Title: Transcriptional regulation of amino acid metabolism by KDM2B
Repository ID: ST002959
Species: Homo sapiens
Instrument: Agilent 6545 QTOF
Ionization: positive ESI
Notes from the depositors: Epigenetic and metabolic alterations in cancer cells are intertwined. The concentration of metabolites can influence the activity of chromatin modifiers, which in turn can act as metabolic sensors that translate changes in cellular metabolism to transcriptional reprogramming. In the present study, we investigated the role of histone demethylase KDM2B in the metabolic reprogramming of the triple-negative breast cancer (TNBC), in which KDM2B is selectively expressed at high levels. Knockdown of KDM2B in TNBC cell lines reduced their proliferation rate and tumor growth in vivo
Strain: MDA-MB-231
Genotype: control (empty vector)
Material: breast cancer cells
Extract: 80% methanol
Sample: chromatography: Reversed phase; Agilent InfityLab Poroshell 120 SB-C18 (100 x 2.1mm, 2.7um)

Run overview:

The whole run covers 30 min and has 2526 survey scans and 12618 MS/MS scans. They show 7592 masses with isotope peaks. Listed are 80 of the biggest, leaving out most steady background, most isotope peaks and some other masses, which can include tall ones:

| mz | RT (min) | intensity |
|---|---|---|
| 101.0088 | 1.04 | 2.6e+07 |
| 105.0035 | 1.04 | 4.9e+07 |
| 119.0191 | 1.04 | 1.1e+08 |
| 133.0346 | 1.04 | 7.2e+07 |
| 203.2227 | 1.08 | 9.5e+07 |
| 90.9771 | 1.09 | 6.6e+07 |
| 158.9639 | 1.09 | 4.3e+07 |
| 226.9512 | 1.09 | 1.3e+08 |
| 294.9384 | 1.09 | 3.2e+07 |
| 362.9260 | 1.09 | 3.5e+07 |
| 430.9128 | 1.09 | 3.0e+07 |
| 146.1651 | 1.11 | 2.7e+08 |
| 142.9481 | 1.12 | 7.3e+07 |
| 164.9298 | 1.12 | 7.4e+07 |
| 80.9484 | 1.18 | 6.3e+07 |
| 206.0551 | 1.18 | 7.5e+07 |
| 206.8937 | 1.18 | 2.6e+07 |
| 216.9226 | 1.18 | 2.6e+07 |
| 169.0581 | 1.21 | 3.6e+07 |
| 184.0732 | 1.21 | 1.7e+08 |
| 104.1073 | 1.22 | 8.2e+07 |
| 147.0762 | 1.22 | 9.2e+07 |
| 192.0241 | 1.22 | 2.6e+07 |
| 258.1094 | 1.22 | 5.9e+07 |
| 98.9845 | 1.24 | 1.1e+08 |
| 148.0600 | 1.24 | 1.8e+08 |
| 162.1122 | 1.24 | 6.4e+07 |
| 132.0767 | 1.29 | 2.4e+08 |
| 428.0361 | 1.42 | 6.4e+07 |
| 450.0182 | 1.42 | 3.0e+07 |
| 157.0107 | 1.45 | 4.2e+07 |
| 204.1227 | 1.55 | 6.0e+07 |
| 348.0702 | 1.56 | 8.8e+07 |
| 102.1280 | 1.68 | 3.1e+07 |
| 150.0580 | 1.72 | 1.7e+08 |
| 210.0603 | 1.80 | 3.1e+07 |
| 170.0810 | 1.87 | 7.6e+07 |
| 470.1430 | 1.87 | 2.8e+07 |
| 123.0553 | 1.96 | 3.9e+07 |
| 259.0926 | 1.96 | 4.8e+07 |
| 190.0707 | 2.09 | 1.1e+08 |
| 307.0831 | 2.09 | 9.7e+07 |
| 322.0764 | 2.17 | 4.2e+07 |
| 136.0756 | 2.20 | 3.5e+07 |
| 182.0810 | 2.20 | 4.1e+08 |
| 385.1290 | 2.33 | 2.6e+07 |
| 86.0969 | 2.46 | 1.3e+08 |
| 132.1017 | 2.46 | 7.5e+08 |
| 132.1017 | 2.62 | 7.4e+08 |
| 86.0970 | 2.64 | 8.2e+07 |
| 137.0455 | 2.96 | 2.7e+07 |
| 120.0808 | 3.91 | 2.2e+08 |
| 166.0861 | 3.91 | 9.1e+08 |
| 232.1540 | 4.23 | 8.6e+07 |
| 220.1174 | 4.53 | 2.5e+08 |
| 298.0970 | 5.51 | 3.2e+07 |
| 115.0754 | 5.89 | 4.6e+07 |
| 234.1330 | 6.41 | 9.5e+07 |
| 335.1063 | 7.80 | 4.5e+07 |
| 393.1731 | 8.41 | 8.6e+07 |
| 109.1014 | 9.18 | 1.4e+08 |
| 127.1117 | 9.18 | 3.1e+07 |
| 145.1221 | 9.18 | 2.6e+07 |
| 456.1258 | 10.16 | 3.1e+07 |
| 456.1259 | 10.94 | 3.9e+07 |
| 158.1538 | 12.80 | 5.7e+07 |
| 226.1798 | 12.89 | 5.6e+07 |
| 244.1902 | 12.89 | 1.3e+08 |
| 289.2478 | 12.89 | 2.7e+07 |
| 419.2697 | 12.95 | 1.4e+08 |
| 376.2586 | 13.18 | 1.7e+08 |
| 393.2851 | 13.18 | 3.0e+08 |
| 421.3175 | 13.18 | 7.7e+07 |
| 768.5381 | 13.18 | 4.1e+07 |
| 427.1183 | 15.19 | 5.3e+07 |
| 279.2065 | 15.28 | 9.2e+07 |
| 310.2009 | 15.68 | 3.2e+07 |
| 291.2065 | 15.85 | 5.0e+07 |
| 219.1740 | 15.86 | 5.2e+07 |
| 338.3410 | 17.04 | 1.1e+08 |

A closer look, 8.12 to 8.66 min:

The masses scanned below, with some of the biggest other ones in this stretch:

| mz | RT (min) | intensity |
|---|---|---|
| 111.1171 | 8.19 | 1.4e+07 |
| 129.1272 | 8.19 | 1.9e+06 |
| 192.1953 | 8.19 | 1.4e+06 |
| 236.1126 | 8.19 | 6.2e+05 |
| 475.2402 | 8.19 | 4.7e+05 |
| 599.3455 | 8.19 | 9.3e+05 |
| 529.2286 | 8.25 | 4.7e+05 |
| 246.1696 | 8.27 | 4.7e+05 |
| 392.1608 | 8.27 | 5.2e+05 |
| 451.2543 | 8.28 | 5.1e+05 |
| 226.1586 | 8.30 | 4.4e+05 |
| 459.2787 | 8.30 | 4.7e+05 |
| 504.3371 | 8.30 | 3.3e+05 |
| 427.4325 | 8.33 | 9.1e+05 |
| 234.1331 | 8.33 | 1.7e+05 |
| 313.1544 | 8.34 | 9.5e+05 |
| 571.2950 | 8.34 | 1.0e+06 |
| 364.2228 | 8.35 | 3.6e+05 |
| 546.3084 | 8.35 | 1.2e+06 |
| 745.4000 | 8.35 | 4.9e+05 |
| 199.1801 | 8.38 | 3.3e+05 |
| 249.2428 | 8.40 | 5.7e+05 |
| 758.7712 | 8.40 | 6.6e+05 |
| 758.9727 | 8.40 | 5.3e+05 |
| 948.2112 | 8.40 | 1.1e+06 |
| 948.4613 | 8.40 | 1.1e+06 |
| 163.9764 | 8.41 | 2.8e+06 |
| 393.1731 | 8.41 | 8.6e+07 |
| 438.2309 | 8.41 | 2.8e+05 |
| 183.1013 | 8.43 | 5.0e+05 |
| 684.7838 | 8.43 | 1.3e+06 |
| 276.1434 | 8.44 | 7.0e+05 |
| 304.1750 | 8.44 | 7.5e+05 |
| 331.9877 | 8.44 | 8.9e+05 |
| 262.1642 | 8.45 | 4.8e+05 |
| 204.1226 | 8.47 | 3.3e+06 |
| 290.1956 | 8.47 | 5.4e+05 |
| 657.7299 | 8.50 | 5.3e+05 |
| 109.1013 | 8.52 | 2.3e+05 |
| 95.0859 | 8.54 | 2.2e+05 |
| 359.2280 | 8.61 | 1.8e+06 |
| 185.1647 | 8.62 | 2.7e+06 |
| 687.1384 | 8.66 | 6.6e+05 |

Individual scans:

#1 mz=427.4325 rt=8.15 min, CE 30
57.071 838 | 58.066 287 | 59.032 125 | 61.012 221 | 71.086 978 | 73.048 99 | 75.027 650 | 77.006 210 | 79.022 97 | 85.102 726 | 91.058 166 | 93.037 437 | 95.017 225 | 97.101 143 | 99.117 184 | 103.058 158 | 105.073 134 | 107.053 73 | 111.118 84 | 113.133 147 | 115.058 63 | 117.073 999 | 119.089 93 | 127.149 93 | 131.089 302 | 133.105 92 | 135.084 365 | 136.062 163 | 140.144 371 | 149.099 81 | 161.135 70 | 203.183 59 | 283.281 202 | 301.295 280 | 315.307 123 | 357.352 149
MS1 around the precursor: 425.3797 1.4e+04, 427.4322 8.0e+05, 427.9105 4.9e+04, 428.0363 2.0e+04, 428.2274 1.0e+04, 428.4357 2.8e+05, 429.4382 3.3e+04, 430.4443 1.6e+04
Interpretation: Small ions: 140.144 C9H18N+, 136.062 C5H6N5+, 127.149 C9H19+, 113.133 C8H17+, 111.118 C8H15+, 99.117 C7H15+, 97.101 C7H13+, 85.102 C6H13+, 71.086 C5H11+. Often a marker: 136.062 (protonated adenine); isomers are possible.

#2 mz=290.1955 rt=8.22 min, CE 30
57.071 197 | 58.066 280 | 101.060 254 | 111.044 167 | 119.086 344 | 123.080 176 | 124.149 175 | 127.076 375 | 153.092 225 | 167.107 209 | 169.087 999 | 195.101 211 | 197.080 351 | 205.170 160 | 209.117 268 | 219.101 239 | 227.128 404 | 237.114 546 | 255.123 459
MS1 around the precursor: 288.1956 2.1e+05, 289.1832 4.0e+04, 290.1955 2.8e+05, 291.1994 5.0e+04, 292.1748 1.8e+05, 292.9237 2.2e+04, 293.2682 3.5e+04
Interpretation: Tentative composition C14H28NO5+. Some main peaks are unassigned, so the spectrum may be mixed.

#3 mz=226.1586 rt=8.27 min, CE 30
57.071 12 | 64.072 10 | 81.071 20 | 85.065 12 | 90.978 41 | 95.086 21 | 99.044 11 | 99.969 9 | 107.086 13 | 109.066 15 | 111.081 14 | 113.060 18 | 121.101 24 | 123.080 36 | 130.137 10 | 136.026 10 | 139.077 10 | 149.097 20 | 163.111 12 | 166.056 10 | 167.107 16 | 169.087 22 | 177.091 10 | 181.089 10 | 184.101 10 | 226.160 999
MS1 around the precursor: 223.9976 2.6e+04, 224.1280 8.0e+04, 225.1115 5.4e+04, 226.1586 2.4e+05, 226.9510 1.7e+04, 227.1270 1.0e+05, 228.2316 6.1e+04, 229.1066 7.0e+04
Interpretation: Tentative composition C16H20N+. A better scan would help confirm this.

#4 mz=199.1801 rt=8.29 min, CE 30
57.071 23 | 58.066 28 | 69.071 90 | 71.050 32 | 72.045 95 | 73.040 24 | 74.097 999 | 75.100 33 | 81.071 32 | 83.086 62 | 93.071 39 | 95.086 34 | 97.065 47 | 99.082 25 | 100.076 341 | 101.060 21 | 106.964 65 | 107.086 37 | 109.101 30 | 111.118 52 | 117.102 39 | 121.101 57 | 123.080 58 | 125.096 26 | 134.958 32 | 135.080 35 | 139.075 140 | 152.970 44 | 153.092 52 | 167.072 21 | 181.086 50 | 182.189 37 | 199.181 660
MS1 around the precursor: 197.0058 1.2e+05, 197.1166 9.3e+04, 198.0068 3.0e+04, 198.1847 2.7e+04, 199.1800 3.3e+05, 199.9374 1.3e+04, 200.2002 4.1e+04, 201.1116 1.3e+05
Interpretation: Ion C11H23N2O+, likely [M+H]+ of C11H22N2O; structure open.
Candidates for C11H22N2O [M+H]+, with the chance of each:
- 42% 3-cyclohexyl-1,1-diethylurea, CCN(CC)C(=O)NC1CCCCC1
- 6% 3-(cyclopentylmethyl)-1,1-diethylurea, CCN(CC)C(=O)NCC1CCCC1
- 52% not listed
Fragment ions:
- 69.071: C5H9+
- 72.045: C3H6NO+
- 74.097: C4H12N+
- 83.086: C6H11+
- 97.065: C6H9O+
- 100.076: C5H10NO+ loss of C6H13N
- 111.118: C8H15+ loss of C3H8N2O
- 121.101: C9H13+
- 199.181: precursor

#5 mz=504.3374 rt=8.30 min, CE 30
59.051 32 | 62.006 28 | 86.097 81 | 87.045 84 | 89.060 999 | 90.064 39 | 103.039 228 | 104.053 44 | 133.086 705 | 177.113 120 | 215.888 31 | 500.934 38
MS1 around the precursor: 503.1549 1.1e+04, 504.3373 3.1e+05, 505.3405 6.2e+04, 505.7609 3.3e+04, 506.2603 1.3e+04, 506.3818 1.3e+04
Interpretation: Ion C22H50NO11+, likely [M+NH4]+ of C22H46O11; structure open. Likely class: Organooxygen compounds.
Candidates for C22H46O11 [M+NH4]+, with the chance of each:
- 10% CCOCCOCCOCCOCCOCCOCCOCCOCCOCCOCCO
- 7% OCCOCCOCCOCCOCCCCOCCOCCOCCOCCOCCO
- 83% not listed
Fragment ions:
- 87.045: C4H7O2+
- 89.060: C4H9O2+
- 103.039: C4H7O3+
- 133.086: C6H13O3+
- 177.113: C8H17O4+

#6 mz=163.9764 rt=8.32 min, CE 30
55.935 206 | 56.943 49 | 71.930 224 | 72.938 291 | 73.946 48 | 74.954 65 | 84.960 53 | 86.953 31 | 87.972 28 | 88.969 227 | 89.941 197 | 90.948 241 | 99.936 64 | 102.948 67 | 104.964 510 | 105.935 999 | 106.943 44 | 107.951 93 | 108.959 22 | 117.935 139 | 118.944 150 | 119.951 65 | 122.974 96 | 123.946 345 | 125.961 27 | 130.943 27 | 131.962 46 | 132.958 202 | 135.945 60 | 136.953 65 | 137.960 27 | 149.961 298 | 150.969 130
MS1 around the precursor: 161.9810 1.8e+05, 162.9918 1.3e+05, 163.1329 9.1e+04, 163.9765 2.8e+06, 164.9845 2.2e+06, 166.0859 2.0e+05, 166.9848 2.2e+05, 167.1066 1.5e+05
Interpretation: Reads as inorganic or metal-containing ion.

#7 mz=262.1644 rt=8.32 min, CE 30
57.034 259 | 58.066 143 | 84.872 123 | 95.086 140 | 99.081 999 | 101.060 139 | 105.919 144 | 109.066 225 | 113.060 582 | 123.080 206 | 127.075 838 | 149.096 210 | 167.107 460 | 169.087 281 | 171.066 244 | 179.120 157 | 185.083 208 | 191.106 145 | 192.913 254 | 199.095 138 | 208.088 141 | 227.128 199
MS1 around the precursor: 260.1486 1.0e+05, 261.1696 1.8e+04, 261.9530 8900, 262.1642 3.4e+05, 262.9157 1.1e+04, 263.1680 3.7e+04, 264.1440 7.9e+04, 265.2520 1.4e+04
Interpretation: Ion C12H24NO5+, likely [M+NH4]+ of C12H20O5; structure open.
Fragment ions:
- 57.034: C3H5O+
- 95.086: C7H11+
- 99.081: C6H11O+
- 101.060: C5H9O2+
- 109.066: C7H9O+
- 113.060: C6H9O2+
- 123.080: C8H11O+
- 127.075: C7H11O2+
- 167.107: C10H15O2+
- 169.087: C9H13O3+
- 227.128: C12H19O4+ loss of H2O + NH3

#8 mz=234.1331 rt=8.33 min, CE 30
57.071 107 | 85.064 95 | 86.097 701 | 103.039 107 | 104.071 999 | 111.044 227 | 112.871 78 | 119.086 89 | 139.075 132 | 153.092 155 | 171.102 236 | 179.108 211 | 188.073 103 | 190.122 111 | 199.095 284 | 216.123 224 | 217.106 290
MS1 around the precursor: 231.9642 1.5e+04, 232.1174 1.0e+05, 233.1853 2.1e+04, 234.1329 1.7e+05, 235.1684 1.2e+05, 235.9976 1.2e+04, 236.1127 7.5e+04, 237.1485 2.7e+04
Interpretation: Ion formula C10H20NO5+; adduct and structure open.
Fragment ions:
- 57.071: C4H9+
- 85.064: C5H9O+
- 103.039: C4H7O3+
- 111.044: C6H7O2+
- 119.086: C9H11+
- 139.075: C8H11O2+
- 153.092: C9H13O2+
- 171.102: C9H15O3+ loss of CH5NO2
- 216.123: C10H18NO4+ loss of H2O

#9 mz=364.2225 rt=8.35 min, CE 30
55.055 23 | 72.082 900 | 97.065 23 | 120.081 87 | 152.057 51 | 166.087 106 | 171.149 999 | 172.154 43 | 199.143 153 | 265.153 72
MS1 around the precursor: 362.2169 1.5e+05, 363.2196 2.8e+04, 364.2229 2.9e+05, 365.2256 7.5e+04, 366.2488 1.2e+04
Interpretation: [M+H]+ of C19H29N3O4; probably Val-Val-Phe, CC(C)C(N)C(=O)NC(C(=O)NC(Cc1ccccc1)C(=O)O)C(C)C or a near isomer. Likely class: Polypeptides.
Fragment ions:
- 72.082: C4H10N+
- 120.081: C8H10N+
- 166.087: C9H12NO2+
- 171.149: C9H19N2O+

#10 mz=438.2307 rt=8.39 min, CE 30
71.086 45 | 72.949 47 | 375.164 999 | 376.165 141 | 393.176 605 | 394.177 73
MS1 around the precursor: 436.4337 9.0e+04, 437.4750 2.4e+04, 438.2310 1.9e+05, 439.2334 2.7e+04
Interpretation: Ranked ion formulas (unconfirmed): C23H36NO5S+, score 0.19. Losses from the precursor: C2H7N to 393.176.

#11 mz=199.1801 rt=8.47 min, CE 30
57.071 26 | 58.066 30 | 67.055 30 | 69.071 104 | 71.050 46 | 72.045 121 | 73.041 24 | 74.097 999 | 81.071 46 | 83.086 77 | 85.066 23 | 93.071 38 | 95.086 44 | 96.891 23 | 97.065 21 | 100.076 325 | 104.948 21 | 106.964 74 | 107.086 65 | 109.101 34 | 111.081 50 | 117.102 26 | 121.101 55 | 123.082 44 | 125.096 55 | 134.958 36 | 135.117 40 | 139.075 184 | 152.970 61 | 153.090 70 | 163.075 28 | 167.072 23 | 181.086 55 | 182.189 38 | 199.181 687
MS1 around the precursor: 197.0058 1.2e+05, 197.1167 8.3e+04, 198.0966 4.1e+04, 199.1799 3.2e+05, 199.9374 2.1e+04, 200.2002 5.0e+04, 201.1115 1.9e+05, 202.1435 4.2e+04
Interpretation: Ion C11H23N2O+, likely [M+H]+ of C11H22N2O; structure open.
Candidates for C11H22N2O [M+H]+, with the chance of each:
- 42% 3-cyclohexyl-1,1-diethylurea, CCN(CC)C(=O)NC1CCCCC1
- 6% 3-(cyclopentylmethyl)-1,1-diethylurea, CCN(CC)C(=O)NCC1CCCC1
- 52% not listed
Fragment ions:
- 69.071: C5H9+
- 71.050: C4H7O+
- 72.045: C3H6NO+
- 74.097: C4H12N+
- 81.071: C6H9+
- 83.086: C6H11+
- 95.086: C7H11+
- 100.076: C5H10NO+ loss of C6H13N
- 107.086: C8H11+
- 111.081: C7H11O+ loss of C4H12N2
- 121.101: C9H13+
- 125.096: C8H13O+ loss of C3H10N2
- 199.181: precursor

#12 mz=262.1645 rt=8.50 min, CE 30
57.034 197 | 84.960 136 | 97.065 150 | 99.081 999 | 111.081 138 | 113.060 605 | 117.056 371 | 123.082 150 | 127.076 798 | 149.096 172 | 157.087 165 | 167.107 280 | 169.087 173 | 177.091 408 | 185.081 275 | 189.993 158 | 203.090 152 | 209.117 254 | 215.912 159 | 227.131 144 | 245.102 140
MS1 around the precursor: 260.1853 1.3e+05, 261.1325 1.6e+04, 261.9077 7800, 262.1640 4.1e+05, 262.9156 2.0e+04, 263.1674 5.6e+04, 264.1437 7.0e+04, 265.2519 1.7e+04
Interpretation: Ion C12H24NO5+, likely [M+NH4]+ of C12H20O5; structure open.
Fragment ions:
- 57.034: C3H5O+
- 97.065: C6H9O+
- 99.081: C6H11O+
- 111.081: C7H11O+
- 113.060: C6H9O2+
- 117.056: C5H9O3+
- 123.082: C8H11O+
- 127.076: C7H11O2+
- 157.087: C8H13O3+
- 167.107: C10H15O2+
- 169.087: C9H13O3+
- 177.091: C11H13O2+
- 185.081: C9H13O4+
- 209.117: C12H17O3+ loss of 2 H2O + NH3

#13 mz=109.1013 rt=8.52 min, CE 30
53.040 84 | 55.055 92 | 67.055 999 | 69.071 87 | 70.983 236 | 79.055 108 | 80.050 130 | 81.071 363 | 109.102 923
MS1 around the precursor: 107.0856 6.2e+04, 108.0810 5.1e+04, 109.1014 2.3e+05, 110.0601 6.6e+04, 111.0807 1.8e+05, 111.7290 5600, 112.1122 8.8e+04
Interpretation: Ion formula C8H13+; adduct and structure open.
Fragment ions:
- 53.040: C4H5+ loss of C4H8
- 55.055: C4H7+ loss of C4H6
- 67.055: C5H7+ loss of C3H6
- 69.071: C5H9+ loss of C3H4
- 79.055: C6H7+ loss of C2H6
- 81.071: C6H9+ loss of C2H4
- 109.102: precursor

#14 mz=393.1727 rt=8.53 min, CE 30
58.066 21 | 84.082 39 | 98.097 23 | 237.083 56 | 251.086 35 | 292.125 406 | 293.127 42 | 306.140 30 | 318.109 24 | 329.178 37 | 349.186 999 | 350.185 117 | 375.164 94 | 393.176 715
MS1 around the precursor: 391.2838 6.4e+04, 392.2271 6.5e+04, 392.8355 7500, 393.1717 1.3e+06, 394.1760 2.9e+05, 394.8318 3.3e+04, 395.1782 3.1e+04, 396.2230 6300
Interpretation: Neutral formula C19H22F2N4O3 ([M+H]+); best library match Sparfloxacin, SMILES CC1CN(c2c(F)c(N)c3c(=O)c(C(=O)O)cn(C4CC4)c3c2F)CC(C)N1. Stereochemistry is not determined.
Fragment ions:
- 58.066: C3H8N+
- 84.082: C5H10N+
- 98.097: C6H12N+
- 292.125: C18H15FN3+
- 329.178: C18H22FN4O+ loss of CHFO2
- 375.164: C19H21F2N4O2+ loss of H2O
- 393.176: precursor

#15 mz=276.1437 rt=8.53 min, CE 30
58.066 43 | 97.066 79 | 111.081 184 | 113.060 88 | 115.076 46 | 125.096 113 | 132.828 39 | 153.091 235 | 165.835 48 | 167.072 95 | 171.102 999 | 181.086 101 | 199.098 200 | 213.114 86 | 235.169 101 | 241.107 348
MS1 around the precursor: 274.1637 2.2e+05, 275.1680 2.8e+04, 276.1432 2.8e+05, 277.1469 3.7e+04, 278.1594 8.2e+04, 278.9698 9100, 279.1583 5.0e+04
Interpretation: Ion C12H22NO6+, likely [M+NH4]+ of C12H18O6; structure open.
Fragment ions:
- 111.081: C7H11O+
- 113.060: C6H9O2+
- 115.076: C6H11O2+
- 125.096: C8H13O+
- 153.091: C9H13O2+
- 167.072: C9H11O3+
- 171.102: C9H15O3+
- 181.086: C10H13O3+
- 199.098: C10H15O4+ loss of C2H7NO2
- 241.107: C12H17O5+ loss of H2O + NH3

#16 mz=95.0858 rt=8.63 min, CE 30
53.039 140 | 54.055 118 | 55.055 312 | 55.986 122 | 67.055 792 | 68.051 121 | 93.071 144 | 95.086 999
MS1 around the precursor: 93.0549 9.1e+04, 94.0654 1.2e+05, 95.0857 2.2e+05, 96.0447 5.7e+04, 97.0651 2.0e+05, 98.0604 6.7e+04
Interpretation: Losses from the precursor: C2H4 to 67.055, C3H6 to 53.039. Small ions: 93.071 C7H9+.

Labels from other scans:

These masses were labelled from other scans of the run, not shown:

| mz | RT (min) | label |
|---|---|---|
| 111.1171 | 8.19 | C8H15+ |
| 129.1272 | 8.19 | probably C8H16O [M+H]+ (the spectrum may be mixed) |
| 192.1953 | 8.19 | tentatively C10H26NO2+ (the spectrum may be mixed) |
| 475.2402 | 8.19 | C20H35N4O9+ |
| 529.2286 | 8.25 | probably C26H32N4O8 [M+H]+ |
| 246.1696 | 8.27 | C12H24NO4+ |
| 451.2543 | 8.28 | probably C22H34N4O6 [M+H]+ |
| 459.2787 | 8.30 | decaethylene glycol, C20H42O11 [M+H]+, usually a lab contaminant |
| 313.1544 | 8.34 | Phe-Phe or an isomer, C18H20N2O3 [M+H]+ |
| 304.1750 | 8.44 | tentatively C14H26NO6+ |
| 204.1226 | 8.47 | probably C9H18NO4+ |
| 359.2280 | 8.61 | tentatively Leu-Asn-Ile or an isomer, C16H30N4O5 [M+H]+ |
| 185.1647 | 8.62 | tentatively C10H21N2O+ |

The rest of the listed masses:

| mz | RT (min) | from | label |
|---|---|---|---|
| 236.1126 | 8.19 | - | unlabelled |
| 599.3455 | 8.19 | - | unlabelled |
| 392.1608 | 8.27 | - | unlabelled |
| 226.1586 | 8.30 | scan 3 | tentatively C16H20N+ |
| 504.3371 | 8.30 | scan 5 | probably C22H46O11 [M+NH4]+ |
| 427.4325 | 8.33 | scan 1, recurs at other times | unlabelled (perhaps background, or a peak's tail) |
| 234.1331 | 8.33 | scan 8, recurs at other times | C10H20NO5+ (perhaps background, or a peak's tail) |
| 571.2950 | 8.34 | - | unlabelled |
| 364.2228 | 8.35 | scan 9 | likely Val-Val-Phe or an isomer, C19H29N3O4 [M+H]+ |
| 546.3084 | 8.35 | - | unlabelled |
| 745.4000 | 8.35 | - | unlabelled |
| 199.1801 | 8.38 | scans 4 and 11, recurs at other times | probably C11H22N2O [M+H]+ (perhaps background, or a peak's tail) |
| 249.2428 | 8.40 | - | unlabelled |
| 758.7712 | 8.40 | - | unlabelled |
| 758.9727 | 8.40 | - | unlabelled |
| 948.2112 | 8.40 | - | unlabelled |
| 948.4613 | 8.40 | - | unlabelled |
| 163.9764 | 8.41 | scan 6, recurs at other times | probably an inorganic or metal-containing ion (perhaps background, or a peak's tail) |
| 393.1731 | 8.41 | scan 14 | putatively Sparfloxacin, C19H22F2N4O3 [M+H]+ |
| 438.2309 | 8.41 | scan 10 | unlabelled |
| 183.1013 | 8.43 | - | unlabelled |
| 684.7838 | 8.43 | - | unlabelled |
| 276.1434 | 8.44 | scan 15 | probably C12H18O6 [M+NH4]+ |
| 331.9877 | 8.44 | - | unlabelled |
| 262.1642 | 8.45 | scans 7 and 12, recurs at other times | probably C12H20O5 [M+NH4]+ (perhaps background, or a peak's tail) |
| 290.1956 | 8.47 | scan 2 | tentatively C14H28NO5+ (the spectrum may be mixed) |
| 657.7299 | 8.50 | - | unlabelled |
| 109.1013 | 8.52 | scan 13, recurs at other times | C8H13+ (perhaps background, or a peak's tail) |
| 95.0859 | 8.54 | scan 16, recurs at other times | unlabelled (perhaps background, or a peak's tail) |
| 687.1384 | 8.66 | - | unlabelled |